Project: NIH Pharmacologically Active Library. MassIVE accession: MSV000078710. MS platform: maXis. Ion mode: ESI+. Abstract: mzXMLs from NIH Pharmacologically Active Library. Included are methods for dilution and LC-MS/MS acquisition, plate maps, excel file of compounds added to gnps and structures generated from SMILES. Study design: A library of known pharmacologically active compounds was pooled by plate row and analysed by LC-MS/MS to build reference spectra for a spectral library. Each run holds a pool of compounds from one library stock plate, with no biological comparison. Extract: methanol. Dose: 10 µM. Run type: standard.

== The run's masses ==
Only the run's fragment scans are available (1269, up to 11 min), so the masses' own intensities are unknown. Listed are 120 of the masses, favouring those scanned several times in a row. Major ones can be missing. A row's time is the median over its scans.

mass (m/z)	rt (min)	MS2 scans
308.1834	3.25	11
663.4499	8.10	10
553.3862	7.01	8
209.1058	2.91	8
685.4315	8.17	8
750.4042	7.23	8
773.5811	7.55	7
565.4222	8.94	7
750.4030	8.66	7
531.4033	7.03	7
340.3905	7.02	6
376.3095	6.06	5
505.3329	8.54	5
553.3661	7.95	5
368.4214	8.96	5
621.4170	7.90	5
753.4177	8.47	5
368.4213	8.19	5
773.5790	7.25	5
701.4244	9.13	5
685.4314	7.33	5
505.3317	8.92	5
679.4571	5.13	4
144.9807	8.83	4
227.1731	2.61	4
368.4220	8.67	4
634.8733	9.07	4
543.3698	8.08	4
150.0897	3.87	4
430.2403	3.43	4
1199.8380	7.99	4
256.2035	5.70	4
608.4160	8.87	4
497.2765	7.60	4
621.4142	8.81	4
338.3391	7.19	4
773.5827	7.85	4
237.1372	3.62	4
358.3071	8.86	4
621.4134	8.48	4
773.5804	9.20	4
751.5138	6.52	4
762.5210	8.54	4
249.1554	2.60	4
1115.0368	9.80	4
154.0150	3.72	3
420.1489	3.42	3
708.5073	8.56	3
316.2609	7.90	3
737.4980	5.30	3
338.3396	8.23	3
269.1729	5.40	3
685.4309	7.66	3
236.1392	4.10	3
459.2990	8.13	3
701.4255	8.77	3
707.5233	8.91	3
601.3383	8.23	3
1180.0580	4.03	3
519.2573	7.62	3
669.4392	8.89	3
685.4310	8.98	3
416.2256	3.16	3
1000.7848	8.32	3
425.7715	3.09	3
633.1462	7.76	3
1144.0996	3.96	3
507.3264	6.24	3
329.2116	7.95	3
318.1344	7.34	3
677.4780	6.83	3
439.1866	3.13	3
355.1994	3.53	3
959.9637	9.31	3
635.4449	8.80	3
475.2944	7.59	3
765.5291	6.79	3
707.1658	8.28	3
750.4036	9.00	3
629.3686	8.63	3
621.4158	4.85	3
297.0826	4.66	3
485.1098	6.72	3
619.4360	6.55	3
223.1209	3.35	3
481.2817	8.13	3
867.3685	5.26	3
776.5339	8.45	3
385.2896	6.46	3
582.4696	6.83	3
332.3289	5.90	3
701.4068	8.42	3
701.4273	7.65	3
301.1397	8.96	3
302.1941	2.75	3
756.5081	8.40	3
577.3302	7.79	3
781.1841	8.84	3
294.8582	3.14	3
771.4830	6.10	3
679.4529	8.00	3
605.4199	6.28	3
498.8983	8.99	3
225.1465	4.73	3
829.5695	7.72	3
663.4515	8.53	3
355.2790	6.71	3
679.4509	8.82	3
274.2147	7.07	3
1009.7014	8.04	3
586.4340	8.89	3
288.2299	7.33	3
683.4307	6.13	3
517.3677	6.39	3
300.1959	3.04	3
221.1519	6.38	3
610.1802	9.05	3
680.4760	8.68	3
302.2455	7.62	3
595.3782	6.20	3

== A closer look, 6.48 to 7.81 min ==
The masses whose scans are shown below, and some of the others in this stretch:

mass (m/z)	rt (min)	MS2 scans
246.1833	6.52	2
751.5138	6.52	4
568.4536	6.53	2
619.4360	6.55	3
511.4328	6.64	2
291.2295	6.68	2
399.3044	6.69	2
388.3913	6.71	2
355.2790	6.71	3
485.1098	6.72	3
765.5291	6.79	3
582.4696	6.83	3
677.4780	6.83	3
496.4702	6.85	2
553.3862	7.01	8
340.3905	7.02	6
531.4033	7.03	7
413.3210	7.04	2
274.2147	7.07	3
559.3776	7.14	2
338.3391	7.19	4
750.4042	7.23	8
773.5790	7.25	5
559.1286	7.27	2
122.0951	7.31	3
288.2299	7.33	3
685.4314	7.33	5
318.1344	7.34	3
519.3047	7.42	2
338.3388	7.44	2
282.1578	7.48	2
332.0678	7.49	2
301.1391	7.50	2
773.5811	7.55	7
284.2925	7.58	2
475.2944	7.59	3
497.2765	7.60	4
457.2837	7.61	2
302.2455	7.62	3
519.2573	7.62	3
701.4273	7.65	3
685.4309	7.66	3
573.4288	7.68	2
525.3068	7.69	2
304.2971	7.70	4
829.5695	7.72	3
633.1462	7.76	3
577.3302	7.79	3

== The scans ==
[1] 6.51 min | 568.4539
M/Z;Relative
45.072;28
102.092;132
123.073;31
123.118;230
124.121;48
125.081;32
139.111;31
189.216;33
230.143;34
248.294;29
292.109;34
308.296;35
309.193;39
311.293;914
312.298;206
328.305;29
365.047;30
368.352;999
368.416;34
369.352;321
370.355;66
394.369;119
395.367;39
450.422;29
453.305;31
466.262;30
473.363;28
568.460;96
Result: Tentative composition C33H62NO6+. This scan alone may not settle the call. Estimated probability 0.72.
Candidates for C33H61NO6 [M+H]+, with the chance of each: CCCCCCCCCCCCCCCCCC(=O)OCCN1C(C)(C)CC(OC(=O)CCC(=O)O)CC1(C)C (in silico): 14% | not listed: 86%
Peak formulas, by exact mass: 102.092 = C5H12NO+ | 123.118 = C9H15+ | 311.293 = C20H39O2+ | 368.352 = C23H46NO2+ | 394.369 = C25H48NO2+ | 568.460 = C33H62NO6+ precursor

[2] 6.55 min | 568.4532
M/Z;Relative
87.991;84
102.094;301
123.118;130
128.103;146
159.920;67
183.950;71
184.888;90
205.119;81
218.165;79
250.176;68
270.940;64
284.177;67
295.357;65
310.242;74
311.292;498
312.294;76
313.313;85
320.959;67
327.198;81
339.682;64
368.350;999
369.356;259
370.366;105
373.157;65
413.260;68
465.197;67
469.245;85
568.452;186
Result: C33H62NO6+; most likely C33H61NO6 as [M+H]+. No structure assigned. This scan alone may not settle the call. Estimated probability 0.72.
Candidates for C33H61NO6 [M+H]+, with the chance of each: CCCCCCCCCCCCCCCCCC(=O)OCCN1C(C)(C)CC(OC(=O)CCC(=O)O)CC1(C)C (in silico): 16% | not listed: 84%
Peak formulas, by exact mass: 123.118 = C9H15+ | 311.292 = C20H39O2+ | 313.313 = C20H41O2+ | 368.350 = C23H46NO2+ | 370.366 = C23H48NO2+ | 568.452 = C33H62NO6+ precursor

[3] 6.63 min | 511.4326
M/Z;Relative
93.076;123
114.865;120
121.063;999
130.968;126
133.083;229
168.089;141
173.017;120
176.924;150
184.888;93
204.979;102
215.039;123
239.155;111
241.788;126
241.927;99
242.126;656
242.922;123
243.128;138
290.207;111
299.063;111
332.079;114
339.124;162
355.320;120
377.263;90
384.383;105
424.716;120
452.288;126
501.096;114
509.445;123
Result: [M]+ of C32H55N4O; a weak lead is Thonzonium, CCCCCCCCCCCCCCCC[N+](C)(C)CCN(Cc1ccc(OC)cc1)c1ncccn1 or something close to it. Much of the strong signal is not assigned to this ion.

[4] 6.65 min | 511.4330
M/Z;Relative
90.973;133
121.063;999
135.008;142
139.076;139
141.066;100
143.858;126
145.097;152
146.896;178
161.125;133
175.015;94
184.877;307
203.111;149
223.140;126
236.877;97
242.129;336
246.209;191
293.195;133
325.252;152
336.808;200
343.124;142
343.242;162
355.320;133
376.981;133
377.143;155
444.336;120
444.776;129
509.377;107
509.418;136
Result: [M]+ of C32H55N4O; a weak lead is Thonzonium, CCCCCCCCCCCCCCCC[N+](C)(C)CCN(Cc1ccc(OC)cc1)c1ncccn1 or something close to it. Much of the strong signal is not assigned to this ion.

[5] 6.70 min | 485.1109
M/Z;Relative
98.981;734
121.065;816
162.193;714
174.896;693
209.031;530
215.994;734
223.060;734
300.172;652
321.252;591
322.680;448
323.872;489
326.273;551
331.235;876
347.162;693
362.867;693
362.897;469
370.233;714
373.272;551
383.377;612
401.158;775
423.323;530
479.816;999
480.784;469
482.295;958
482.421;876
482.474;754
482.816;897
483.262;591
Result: Tentative composition C23H21F3N2NaO3S+. This ion alone may not settle the call. Much of the strong signal is not assigned to this ion.

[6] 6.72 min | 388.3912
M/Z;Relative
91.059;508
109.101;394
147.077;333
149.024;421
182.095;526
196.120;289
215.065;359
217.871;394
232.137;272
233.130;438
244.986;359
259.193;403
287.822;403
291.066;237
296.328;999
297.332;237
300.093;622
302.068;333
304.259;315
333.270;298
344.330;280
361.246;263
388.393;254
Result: [M]+ of C27H50N; a weak lead is N-Benzyldimethylstearyl ammonium, CCCCCCCCCCCCCCCCCC[N+](C)(C)Cc1ccccc1 or something close to it. Much of the strong signal is not assigned to this ion.

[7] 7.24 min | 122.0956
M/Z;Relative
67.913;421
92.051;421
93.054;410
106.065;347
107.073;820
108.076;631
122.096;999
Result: C8H12N+; most likely C8H11N as [M+H]+. No structure assigned. Estimated probability 0.90.
Peak formulas, by exact mass: 92.051 = C6H6N+ loss of C2H6 | 106.065 = C7H8N+ loss of CH4 | 122.096 = C8H12N+ precursor

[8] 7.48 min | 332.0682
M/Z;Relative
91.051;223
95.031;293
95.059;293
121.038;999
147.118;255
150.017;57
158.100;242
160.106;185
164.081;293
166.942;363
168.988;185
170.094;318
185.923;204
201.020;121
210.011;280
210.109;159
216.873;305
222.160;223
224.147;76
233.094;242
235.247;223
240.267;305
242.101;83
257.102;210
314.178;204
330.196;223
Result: Tentatively Piroxicam, CN1C(C(=O)Nc2ccccn2)=C(O)c2ccccc2S1(=O)=O (C15H13N3O4S, [M+H]+). Much of the strong signal is not assigned to this ion.

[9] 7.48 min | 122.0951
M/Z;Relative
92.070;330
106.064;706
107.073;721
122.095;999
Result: C8H12N+; most likely C8H11N as [M+H]+. No structure assigned. Estimated probability 0.75.
Candidates for C8H11N [M+H]+, with the chance of each: N,N-Dimethylaniline, CN(C)c1ccccc1: 13% | not listed: 87%
Peak formulas, by exact mass: 106.064 = C7H8N+ loss of CH4 | 122.095 = C8H12N+ precursor

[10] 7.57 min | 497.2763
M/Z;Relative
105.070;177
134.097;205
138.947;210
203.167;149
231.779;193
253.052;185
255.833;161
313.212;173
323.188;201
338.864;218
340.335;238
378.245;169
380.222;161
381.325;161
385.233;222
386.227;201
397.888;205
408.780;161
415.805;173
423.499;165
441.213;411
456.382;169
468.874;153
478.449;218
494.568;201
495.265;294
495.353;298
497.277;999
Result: Tentative composition C28H43NaO4P+. This ion alone may not settle the call. Much of the strong signal is not assigned to this ion.

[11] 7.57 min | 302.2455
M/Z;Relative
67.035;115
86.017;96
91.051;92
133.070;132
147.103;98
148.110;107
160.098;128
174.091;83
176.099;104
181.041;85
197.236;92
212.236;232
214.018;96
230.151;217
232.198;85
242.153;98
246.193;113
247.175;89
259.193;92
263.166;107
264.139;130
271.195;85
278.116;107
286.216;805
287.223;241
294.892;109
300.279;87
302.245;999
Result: Tentative composition C20H32NO+. This scan alone may not settle the call.

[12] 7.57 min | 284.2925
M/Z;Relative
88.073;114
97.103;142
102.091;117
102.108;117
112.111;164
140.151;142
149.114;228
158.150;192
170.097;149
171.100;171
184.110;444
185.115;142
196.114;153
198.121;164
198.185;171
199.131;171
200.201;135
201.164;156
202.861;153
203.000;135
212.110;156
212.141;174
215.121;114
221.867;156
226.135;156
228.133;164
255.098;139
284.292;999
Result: Tentative composition C18H38NO+. This scan alone may not settle the call. Much of the strong signal is not assigned to this ion.

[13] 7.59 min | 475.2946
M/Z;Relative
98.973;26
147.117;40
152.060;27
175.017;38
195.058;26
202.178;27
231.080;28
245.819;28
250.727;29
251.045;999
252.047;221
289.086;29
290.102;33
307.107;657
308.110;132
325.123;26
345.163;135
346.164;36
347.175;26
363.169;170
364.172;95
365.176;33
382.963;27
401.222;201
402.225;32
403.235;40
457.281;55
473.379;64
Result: Tentatively bis(2,4-ditert-butylphenyl) hydrogen phosphate, CC(C)(C)c1ccc(OP(=O)(O)Oc2ccc(C(C)(C)C)cc2C(C)(C)C)c(C(C)(C)C)c1 (C28H43O4P, [M+H]+). Estimated probability 0.66. Class: Organic phosphoric acids and derivatives.
Candidates for C28H43O4P [M+H]+, with the chance of each: bis(2,4-ditert-butylphenyl) hydrogen phosphate, CC(C)(C)c1ccc(OP(=O)(O)Oc2ccc(C(C)(C)C)cc2C(C)(C)C)c(C(C)(C)C)c1: 66% | not listed: 34%
Peak formulas, by exact mass: 251.045 = C12H12O4P+ | 307.107 = C16H20O4P+ | 345.163 = C20H26O3P+ | 363.169 = C20H28O4P+ | 401.222 = C24H34O3P+ loss of C4H10O | 403.235 = C24H36O3P+ loss of C4H8O | 457.281 = C28H42O3P+ loss of H2O

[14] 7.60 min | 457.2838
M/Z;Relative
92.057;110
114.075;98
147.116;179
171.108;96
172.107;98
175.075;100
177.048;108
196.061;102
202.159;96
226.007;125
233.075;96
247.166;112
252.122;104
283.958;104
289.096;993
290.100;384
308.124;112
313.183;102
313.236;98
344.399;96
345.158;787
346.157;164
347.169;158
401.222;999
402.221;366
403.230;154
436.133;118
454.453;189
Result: Tentative composition C28H42O3P+. This ion alone may not settle the call. Estimated probability 0.72.
Peak formulas, by exact mass: 147.116 = C11H15+ | 289.096 = C16H18O3P+ | 345.158 = C20H26O3P+ | 401.222 = C24H34O3P+ loss of C4H8

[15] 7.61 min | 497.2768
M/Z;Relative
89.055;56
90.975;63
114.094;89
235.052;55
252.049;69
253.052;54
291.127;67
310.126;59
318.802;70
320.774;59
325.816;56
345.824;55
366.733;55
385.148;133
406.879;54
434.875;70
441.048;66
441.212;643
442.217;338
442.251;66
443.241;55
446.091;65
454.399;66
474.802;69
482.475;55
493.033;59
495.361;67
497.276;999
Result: Appears at about the same time as scan 13, and the two masses fit one molecule, C28H43O4P, as [M+H]+ there and [M+Na]+ here. The ion is then C28H43NaO4P+.

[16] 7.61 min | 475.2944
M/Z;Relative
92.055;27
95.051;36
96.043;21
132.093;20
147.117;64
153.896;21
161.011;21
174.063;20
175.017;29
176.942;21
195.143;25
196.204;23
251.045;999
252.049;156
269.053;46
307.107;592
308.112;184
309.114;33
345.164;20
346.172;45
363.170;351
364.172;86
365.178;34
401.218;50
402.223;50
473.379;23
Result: Tentatively bis(2,4-ditert-butylphenyl) hydrogen phosphate, CC(C)(C)c1ccc(OP(=O)(O)Oc2ccc(C(C)(C)C)cc2C(C)(C)C)c(C(C)(C)C)c1 (C28H43O4P, [M+H]+). Estimated probability 0.68. Class: Organic phosphoric acids and derivatives.
Candidates for C28H43O4P [M+H]+, with the chance of each: bis(2,4-ditert-butylphenyl) hydrogen phosphate, CC(C)(C)c1ccc(OP(=O)(O)Oc2ccc(C(C)(C)C)cc2C(C)(C)C)c(C(C)(C)C)c1: 68% | not listed: 32%
Peak formulas, by exact mass: 147.117 = C11H15+ | 251.045 = C12H12O4P+ | 307.107 = C16H20O4P+ | 363.170 = C20H28O4P+ | 401.218 = C24H34O3P+ loss of C4H10O

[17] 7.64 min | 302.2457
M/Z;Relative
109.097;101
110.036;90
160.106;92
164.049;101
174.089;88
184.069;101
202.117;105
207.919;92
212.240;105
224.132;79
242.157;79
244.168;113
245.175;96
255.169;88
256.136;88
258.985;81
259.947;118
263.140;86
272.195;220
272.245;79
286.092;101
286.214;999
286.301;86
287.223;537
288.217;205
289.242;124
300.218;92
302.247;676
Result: Tentative composition C20H32NO+. This scan alone may not settle the call. Estimated probability 0.71.
Peak formulas, by exact mass: 174.089 = C11H12NO+ | 244.168 = C16H22NO+ loss of C4H10 | 286.214 = C19H28NO+ loss of CH4 | 302.247 = C20H32NO+ precursor

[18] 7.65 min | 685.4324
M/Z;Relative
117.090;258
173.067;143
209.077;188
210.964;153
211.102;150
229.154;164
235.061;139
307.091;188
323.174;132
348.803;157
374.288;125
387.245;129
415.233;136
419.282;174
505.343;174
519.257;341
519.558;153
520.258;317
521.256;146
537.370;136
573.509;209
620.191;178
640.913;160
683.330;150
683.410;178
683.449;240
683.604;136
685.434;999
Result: Tentative composition C42H63NaO4P+. This ion alone may not settle the call.

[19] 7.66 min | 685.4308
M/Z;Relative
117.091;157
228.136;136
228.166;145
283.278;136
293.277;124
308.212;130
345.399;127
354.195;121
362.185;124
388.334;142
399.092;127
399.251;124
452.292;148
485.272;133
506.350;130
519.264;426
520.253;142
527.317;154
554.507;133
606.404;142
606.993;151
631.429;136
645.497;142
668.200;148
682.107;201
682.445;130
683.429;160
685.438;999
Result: Tentative composition C42H63NaO4P+. This ion alone may not settle the call.

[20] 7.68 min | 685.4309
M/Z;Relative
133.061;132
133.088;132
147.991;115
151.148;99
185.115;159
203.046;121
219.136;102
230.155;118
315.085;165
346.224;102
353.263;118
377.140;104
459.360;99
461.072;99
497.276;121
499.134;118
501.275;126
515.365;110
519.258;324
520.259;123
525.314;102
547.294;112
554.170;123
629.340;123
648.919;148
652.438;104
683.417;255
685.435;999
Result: Tentative composition C42H63NaO4P+. This ion alone may not settle the call.

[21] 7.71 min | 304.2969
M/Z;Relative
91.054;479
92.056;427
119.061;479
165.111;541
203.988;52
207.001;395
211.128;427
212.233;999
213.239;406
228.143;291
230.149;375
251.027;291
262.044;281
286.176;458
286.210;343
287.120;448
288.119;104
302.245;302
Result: Tentative composition C21H38N+. Much of the strong signal is not assigned to this ion.

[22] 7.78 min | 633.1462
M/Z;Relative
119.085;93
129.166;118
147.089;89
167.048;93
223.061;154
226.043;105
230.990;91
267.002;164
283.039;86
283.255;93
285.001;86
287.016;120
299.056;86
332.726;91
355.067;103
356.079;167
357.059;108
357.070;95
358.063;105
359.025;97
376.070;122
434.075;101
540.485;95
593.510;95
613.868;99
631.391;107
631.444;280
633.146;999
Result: Tentative composition C27H30NaO16+. This ion alone may not settle the call. Estimated probability 0.79.
Peak formulas, by exact mass: 223.061 = C11H11O5+ | 357.070 = C20H14NaO5+ | 633.146 = C27H30NaO16+ precursor

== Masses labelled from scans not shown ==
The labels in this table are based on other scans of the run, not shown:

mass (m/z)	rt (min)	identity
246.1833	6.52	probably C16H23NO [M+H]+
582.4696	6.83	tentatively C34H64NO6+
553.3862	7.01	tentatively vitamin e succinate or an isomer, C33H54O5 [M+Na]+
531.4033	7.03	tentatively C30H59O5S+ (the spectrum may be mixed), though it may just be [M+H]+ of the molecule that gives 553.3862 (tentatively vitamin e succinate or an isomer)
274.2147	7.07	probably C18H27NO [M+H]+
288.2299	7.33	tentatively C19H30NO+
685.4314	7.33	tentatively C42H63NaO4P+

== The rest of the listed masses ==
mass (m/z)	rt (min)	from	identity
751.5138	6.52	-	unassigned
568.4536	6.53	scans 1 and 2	probably C33H61NO6 [M+H]+
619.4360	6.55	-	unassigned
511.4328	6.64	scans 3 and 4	tentatively Thonzonium or an isomer, C32H55N4O [M]+ (the spectrum may be mixed)
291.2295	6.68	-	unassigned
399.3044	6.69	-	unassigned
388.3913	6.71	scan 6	tentatively N-Benzyldimethylstearyl ammonium or an isomer, C27H50N [M]+ (the spectrum may be mixed), usually a lab contaminant
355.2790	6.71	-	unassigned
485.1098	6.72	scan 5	tentatively C23H21F3N2NaO3S+ (the spectrum may be mixed)
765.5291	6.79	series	probably an ethoxylated polymer, in a series with steps of C2H4O
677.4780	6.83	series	probably an ethoxylated polymer, in a series with steps of C2H4O
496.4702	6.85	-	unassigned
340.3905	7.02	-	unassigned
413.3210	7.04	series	probably an ethoxylated polymer, in a series with steps of C2H4O
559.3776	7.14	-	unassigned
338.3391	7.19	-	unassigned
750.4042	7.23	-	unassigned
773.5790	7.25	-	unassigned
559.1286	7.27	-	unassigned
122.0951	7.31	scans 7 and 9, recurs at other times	probably C8H11N [M+H]+ (perhaps background, or a peak's tail)
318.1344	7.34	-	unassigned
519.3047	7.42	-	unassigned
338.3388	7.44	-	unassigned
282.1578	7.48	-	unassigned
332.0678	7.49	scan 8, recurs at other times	tentatively Piroxicam, C15H13N3O4S [M+H]+ (the spectrum may be mixed) (perhaps background, or a peak's tail)
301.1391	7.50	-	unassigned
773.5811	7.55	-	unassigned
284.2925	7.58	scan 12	tentatively C18H38NO+ (the spectrum may be mixed)
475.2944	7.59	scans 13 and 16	tentatively bis(2,4-ditert-butylphenyl) hydrogen phosphate, C28H43O4P [M+H]+, usually a lab contaminant
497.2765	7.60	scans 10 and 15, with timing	probably [M+Na]+ of the molecule that gives 475.2944 (C28H43O4P), usually a lab contaminant
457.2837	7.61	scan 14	tentatively C28H42O3P+
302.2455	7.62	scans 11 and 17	tentatively C20H32NO+
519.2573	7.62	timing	probably [M+2Na-H]+ of the molecule that gives 475.2944 (C28H43O4P), usually a lab contaminant
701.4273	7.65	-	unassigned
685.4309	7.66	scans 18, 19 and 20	tentatively C42H63NaO4P+
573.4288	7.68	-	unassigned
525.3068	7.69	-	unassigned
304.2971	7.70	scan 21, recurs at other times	tentatively C21H38N+ (the spectrum may be mixed) (perhaps background, or a peak's tail)
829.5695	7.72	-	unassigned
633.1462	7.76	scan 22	tentatively C27H30NaO16+
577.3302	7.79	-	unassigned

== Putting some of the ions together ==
- At 7.59 min, 3 masses probably come from one molecule, tentatively bis(2,4-ditert-butylphenyl) hydrogen phosphate (C28H43O4P), usually a lab contaminant: 475.2944 [M+H]+, 497.2765 [M+Na]+ and 519.2573 [M+2Na-H]+.